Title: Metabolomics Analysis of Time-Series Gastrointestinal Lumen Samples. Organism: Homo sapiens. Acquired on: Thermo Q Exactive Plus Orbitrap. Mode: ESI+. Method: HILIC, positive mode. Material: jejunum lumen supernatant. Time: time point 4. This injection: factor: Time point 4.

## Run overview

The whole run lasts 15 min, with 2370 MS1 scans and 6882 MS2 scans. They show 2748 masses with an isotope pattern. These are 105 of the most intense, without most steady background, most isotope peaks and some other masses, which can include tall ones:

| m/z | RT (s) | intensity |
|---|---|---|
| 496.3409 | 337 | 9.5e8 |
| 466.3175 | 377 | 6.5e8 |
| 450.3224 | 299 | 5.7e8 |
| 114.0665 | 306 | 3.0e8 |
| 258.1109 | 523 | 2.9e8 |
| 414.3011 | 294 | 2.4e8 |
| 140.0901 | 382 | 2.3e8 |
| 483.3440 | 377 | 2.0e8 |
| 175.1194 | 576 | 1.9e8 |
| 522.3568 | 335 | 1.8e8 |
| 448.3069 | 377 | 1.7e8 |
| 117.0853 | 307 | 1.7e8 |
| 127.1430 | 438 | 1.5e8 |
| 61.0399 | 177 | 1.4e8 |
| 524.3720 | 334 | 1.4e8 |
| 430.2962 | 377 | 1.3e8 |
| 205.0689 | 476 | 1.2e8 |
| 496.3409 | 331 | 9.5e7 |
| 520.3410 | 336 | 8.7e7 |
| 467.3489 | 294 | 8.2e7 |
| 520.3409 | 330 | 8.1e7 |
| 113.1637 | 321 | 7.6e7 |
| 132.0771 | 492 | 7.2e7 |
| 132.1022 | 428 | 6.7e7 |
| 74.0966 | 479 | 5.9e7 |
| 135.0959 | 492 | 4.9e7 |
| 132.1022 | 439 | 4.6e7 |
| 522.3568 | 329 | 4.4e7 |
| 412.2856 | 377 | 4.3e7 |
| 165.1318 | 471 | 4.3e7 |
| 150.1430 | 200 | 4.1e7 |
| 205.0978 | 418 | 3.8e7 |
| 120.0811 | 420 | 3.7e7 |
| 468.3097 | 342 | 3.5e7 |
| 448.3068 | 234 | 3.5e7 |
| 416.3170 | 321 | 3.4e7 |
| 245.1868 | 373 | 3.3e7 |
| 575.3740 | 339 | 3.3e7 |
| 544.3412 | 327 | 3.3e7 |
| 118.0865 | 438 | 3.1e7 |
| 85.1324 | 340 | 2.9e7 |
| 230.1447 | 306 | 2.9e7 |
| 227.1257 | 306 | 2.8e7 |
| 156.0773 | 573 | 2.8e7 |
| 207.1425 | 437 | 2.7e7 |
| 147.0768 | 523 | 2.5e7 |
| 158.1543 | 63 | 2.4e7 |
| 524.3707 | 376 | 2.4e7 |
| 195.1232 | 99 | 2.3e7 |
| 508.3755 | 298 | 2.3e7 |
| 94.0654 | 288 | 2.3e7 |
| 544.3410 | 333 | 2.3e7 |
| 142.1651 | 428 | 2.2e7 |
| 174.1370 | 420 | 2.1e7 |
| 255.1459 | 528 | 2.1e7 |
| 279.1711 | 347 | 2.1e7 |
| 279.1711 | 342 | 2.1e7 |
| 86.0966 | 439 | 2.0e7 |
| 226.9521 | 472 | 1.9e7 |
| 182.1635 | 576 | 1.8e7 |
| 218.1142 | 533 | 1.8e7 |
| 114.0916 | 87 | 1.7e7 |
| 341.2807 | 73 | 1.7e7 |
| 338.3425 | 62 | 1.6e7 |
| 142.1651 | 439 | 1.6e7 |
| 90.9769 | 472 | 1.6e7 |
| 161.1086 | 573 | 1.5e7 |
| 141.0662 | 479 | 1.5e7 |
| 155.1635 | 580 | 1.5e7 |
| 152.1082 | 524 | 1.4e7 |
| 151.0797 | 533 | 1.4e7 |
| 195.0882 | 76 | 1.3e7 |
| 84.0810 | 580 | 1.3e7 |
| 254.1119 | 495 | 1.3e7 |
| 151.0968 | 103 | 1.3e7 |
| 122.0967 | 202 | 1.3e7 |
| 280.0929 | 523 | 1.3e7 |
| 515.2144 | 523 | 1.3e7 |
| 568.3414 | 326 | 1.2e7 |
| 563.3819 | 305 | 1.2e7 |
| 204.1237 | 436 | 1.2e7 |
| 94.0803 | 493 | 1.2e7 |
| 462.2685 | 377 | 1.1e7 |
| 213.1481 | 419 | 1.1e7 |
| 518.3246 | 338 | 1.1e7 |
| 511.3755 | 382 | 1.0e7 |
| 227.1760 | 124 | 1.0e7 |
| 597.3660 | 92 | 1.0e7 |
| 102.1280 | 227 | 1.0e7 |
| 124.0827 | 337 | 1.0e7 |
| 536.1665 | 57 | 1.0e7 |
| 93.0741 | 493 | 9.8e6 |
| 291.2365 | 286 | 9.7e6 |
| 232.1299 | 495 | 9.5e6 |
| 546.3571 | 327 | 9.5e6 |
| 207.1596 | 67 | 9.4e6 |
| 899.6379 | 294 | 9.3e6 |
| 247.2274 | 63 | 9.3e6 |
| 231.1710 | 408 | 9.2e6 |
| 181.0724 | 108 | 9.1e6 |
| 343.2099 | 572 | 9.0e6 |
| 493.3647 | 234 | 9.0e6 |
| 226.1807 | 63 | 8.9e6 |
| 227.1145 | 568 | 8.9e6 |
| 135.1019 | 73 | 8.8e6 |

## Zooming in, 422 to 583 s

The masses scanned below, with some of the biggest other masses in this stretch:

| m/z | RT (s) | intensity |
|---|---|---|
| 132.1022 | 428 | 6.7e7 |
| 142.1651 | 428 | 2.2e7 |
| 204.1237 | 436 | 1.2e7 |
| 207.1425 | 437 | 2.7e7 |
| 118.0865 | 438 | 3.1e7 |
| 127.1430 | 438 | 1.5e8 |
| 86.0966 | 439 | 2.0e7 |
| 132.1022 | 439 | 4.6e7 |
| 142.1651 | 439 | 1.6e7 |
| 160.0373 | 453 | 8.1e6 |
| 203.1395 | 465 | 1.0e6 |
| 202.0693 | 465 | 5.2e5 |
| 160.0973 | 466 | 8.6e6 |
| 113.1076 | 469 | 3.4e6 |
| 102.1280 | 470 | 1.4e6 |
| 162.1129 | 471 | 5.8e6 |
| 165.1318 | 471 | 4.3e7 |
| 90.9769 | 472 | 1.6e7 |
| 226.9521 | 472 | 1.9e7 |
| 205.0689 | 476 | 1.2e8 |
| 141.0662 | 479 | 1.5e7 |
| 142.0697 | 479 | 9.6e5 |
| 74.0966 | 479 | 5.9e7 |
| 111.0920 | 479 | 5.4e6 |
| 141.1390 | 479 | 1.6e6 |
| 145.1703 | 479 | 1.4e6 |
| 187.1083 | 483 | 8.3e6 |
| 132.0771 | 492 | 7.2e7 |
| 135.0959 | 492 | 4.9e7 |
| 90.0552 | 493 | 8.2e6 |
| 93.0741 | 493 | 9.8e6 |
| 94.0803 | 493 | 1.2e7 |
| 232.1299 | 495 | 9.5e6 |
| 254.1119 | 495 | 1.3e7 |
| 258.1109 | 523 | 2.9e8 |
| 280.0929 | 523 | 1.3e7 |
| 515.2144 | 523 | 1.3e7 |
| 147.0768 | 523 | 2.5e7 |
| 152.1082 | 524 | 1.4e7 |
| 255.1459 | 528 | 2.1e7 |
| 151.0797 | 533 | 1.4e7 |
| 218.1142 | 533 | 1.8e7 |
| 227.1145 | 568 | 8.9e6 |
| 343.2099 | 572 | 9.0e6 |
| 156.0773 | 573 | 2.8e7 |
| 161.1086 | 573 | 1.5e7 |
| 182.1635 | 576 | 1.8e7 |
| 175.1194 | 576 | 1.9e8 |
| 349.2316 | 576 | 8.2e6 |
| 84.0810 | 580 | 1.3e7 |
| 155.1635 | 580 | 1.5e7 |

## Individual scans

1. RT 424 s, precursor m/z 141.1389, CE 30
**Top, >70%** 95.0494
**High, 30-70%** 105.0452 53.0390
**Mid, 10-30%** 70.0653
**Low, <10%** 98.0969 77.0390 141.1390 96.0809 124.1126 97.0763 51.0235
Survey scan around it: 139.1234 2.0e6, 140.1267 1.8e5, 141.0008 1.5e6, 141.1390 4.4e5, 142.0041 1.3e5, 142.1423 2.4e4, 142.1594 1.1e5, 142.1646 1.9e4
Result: C8H17N2+; most likely C8H16N2 as [M+H]+. No structure assigned. Much of the strong signal is not assigned to this ion. The spectrum may be mixed.

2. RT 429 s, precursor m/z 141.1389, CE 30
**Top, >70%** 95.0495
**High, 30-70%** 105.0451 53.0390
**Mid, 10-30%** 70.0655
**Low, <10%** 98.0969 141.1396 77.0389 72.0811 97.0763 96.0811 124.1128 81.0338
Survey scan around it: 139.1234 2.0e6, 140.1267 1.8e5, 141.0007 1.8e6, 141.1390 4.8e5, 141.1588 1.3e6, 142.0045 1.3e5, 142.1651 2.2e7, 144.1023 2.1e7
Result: C8H17N2+; most likely C8H16N2 as [M+H]+. No structure assigned. Much of the strong signal is not assigned to this ion. The spectrum may be mixed.

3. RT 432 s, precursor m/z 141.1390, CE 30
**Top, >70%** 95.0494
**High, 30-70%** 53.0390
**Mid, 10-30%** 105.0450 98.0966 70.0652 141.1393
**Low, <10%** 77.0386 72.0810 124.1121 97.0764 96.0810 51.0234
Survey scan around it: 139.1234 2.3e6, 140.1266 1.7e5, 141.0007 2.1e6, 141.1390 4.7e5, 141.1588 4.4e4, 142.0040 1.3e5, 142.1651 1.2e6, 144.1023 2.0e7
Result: C8H17N2+; most likely C8H16N2 as [M+H]+. No structure assigned. Much of the strong signal is not assigned to this ion. The spectrum may be mixed.

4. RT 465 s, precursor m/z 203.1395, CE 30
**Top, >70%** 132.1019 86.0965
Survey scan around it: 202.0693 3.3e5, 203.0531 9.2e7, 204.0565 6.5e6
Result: [M+H]+ of C9H18N2O3; a weak lead is Ala-Leu, CC(C)CC(NC(=O)C(C)N)C(=O)O or something close to it. Estimated probability 0.53. Likely class: Carboxylic acids and derivatives. The spectrum may be mixed.
Assigned peaks: 132.1019: C6H14NO2+; 86.0965: C5H12N+

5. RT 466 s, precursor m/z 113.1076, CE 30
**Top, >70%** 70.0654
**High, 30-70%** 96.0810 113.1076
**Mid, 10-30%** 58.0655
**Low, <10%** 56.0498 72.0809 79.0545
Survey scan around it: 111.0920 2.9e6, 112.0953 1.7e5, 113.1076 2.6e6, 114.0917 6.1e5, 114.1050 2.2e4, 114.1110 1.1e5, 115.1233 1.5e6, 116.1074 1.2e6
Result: Ion formula C6H13N2+; adduct and structure open. Estimated probability 1.00.
Assigned peaks: 113.1076: precursor; 96.0810: C6H10N+; 72.0809: C4H10N+; 70.0654: C4H8N+; 58.0655: C3H8N+; 56.0498: C3H6N+

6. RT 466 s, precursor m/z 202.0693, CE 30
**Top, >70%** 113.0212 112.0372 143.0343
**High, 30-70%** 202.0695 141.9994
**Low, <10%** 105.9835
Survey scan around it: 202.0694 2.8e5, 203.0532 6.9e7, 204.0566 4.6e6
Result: No formula scored well. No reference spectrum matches.

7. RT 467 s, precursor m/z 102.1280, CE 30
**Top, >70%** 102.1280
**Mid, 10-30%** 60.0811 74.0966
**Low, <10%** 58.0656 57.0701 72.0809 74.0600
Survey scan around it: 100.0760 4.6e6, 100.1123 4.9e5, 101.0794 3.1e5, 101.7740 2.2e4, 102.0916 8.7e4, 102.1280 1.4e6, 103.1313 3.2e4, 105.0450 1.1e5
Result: Ion formula C6H16N+; adduct and structure open. Estimated probability 1.00. Likely class: Organonitrogen compounds.
Assigned peaks: 102.1280: precursor; 74.0966: C4H12N+; 72.0809: C4H10N+; 60.0811: C3H10N+; 58.0656: C3H8N+; 57.0701: C4H9+

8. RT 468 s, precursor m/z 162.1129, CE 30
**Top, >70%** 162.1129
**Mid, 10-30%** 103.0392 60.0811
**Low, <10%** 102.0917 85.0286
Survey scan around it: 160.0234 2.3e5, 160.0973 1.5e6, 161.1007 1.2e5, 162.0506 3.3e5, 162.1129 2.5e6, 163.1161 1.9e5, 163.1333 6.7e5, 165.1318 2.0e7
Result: Ion formula C7H16NO3+; adduct and structure open. Estimated probability 1.00.
Assigned peaks: 162.1129: precursor; 103.0392: C4H7O3+; 102.0917: C5H12NO+; 85.0286: C4H5O2+; 60.0811: C3H10N+

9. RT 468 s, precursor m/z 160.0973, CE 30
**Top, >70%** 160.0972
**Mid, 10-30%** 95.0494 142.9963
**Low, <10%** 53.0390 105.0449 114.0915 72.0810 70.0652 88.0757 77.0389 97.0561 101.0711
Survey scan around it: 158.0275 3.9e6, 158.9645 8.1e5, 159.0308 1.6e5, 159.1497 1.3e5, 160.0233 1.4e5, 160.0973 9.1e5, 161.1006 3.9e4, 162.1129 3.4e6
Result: Ion formula C7H14NO3+; adduct and structure open. Estimated probability 0.99.
Assigned peaks: 160.0972: precursor; 114.0915: C6H12NO+; 95.0494: C6H7O+; 88.0757: C4H10NO+; 77.0389: C6H5+; 72.0810: C4H10N+; 70.0652: C4H8N+; 53.0390: C4H5+

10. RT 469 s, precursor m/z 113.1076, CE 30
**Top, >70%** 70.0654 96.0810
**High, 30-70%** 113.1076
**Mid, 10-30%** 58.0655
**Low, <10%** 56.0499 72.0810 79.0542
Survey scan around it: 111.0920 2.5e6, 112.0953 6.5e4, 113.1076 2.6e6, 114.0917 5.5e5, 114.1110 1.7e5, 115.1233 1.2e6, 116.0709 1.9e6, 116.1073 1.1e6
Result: Ion formula C6H13N2+; adduct and structure open. Estimated probability 1.00.
Assigned peaks: 113.1076: precursor; 96.0810: C6H10N+; 72.0810: C4H10N+; 70.0654: C4H8N+; 58.0655: C3H8N+; 56.0499: C3H6N+

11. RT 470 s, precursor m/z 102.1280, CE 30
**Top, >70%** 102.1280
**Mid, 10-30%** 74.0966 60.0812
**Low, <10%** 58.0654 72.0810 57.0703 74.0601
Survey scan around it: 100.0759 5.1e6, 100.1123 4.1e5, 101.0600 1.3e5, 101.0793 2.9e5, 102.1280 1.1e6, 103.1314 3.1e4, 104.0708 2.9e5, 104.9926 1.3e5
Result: Ion formula C6H16N+; adduct and structure open. Estimated probability 1.00. Likely class: Organonitrogen compounds.
Assigned peaks: 102.1280: precursor; 74.0966: C4H12N+; 72.0810: C4H10N+; 60.0812: C3H10N+; 58.0654: C3H8N+; 57.0703: C4H9+

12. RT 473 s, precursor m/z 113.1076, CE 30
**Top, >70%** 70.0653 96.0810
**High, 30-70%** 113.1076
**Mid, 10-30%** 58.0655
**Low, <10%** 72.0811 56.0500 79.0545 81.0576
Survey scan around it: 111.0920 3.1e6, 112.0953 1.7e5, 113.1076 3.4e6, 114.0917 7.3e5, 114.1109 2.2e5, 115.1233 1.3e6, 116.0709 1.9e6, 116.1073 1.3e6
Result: Ion formula C6H13N2+; adduct and structure open. Estimated probability 1.00.
Assigned peaks: 113.1076: precursor; 96.0810: C6H10N+; 72.0811: C4H10N+; 70.0653: C4H8N+; 58.0655: C3H8N+; 56.0500: C3H6N+

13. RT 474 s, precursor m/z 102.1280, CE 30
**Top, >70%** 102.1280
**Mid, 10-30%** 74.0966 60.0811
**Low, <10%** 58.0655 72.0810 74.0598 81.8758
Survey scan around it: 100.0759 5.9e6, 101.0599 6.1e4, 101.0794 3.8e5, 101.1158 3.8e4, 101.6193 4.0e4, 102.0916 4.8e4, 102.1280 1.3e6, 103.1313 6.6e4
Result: Ion formula C6H16N+; adduct and structure open. Estimated probability 1.00. Likely class: Organonitrogen compounds.
Assigned peaks: 102.1280: precursor; 74.0966: C4H12N+; 72.0810: C4H10N+; 60.0811: C3H10N+; 58.0655: C3H8N+

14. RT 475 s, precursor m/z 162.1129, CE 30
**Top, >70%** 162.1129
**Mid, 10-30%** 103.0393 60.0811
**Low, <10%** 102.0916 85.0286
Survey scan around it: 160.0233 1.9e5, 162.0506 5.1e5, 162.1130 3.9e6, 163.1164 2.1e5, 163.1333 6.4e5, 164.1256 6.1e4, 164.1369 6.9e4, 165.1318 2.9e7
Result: Ion formula C7H16NO3+; adduct and structure open. Estimated probability 1.00.
Assigned peaks: 162.1129: precursor; 103.0393: C4H7O3+; 102.0916: C5H12NO+; 85.0286: C4H5O2+; 60.0811: C3H10N+

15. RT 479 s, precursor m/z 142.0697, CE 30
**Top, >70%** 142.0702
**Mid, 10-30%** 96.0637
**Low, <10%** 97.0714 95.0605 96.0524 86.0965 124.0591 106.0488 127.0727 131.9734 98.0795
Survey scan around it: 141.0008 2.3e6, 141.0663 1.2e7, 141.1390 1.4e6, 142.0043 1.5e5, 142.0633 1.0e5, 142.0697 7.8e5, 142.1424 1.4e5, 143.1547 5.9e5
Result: Neutral losses: CH2O2 to 96.0637. No formula scored well. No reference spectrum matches.

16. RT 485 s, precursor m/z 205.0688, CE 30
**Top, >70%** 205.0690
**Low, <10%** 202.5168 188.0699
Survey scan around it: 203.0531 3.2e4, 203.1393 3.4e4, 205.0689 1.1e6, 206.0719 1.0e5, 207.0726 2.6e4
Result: Ion formula C6H14NaO6+; adduct and structure open. This ion alone may not settle the call.

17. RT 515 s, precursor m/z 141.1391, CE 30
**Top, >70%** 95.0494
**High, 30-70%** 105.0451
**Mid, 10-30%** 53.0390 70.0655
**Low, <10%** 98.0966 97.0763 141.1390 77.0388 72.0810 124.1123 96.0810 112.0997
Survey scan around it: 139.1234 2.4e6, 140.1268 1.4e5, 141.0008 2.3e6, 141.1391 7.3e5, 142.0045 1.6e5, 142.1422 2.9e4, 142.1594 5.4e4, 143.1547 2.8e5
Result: C8H17N2+; most likely C8H16N2 as [M+H]+. No structure assigned. Much of the strong signal is not assigned to this ion. The spectrum may be mixed.

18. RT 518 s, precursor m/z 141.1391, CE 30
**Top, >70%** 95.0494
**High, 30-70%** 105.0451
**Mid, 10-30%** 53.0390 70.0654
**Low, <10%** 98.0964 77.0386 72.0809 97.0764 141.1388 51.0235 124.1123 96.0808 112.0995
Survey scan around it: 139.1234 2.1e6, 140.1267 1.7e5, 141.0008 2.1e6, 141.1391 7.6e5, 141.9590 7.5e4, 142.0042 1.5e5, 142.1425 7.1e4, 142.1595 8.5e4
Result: C8H17N2+; most likely C8H16N2 as [M+H]+. No structure assigned. Much of the strong signal is not assigned to this ion. The spectrum may be mixed.

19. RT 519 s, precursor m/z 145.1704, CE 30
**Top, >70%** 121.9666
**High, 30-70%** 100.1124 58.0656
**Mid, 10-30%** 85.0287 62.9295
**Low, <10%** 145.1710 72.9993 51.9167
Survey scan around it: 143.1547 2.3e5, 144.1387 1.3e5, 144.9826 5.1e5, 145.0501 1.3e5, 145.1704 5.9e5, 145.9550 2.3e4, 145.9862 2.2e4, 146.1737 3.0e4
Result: C8H21N2+; most likely C8H20N2 as [M+H]+. No structure assigned. Much of the strong signal is not assigned to this ion. The spectrum may be mixed.

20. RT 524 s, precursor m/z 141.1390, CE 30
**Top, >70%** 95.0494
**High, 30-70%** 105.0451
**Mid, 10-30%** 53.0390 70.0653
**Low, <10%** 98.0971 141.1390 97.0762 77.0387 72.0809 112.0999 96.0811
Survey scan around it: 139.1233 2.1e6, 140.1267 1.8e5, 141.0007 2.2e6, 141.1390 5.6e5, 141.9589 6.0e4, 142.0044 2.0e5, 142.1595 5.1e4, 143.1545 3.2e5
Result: C8H17N2+; most likely C8H16N2 as [M+H]+. No structure assigned. Much of the strong signal is not assigned to this ion. The spectrum may be mixed.

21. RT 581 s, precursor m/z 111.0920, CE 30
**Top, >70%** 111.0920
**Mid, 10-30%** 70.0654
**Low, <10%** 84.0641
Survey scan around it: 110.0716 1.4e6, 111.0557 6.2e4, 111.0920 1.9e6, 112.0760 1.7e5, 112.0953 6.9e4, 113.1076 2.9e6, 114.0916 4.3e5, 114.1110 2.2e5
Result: Ion formula C6H11N2+; adduct and structure open. A better scan would help confirm this. Estimated probability 0.97.
Assigned peaks: 111.0920: precursor; 70.0654: C4H8N+

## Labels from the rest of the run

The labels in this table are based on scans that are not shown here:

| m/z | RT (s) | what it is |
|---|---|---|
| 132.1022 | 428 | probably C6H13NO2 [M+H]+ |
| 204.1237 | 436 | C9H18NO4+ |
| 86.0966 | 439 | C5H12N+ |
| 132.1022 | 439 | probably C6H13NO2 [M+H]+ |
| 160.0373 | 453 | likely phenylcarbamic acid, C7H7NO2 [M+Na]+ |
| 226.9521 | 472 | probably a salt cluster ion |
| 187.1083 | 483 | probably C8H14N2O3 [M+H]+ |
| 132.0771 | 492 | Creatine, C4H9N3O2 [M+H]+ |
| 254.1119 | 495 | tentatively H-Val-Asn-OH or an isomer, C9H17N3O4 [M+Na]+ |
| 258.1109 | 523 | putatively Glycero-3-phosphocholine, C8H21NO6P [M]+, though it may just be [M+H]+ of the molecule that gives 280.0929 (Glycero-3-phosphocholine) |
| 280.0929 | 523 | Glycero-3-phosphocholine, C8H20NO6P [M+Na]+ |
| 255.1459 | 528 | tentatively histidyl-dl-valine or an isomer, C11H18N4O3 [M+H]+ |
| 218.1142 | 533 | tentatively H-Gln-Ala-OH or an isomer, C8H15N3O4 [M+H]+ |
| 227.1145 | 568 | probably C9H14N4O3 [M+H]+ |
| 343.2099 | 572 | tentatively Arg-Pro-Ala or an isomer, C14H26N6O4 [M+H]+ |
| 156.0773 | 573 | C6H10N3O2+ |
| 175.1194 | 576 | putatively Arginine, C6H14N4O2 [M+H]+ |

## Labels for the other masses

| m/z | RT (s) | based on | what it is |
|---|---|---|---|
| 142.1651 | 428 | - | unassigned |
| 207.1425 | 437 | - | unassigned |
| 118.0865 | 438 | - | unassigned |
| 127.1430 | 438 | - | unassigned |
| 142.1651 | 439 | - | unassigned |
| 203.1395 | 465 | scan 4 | tentatively Ala-Leu or an isomer, C9H18N2O3 [M+H]+ (the spectrum may be mixed) |
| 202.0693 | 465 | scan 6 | unassigned |
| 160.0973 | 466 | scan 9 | C7H14NO3+ |
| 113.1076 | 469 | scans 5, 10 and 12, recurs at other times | C6H13N2+ (perhaps background, or a peak's tail) |
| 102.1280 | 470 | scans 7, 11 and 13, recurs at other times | C6H16N+ (perhaps background, or a peak's tail) |
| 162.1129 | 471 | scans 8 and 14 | C7H16NO3+ |
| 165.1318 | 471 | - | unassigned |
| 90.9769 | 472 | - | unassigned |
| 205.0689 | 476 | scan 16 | probably C6H14NaO6+ |
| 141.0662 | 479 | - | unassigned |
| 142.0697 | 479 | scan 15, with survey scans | probably an isotope peak of 141.0662 |
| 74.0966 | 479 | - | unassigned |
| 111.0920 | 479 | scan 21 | probably C6H11N2+ |
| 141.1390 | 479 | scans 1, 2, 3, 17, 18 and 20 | probably C8H16N2 [M+H]+ (the spectrum may be mixed) |
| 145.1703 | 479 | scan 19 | probably C8H20N2 [M+H]+ (the spectrum may be mixed) |
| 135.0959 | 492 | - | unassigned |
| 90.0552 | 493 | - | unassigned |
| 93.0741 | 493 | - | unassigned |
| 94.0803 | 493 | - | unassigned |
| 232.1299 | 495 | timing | probably [M+H]+ of the molecule that gives 254.1119 (tentatively H-Val-Asn-OH or an isomer) |
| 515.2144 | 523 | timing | probably [2M+H]+ of the molecule that gives 280.0929 (Glycero-3-phosphocholine) |
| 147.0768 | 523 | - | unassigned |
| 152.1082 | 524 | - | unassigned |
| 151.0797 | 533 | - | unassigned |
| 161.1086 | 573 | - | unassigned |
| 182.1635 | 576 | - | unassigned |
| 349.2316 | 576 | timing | probably [2M+H]+ of the molecule that gives 175.1194 (putatively Arginine) |
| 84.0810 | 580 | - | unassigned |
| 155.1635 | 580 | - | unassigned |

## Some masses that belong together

- At 495 s, 2 masses probably come from one molecule, tentatively H-Val-Asn-OH or an isomer (C9H17N3O4): 254.1119 [M+Na]+ and 232.1299 [M+H]+.
- At 523 s, 2 masses probably come from one molecule, Glycero-3-phosphocholine (C8H20NO6P): 280.0929 [M+Na]+ and 515.2144 [2M+H]+.
- At 576 s, 2 masses probably come from one molecule, putatively Arginine (C6H14N4O2): 175.1194 [M+H]+ and 349.2316 [2M+H]+.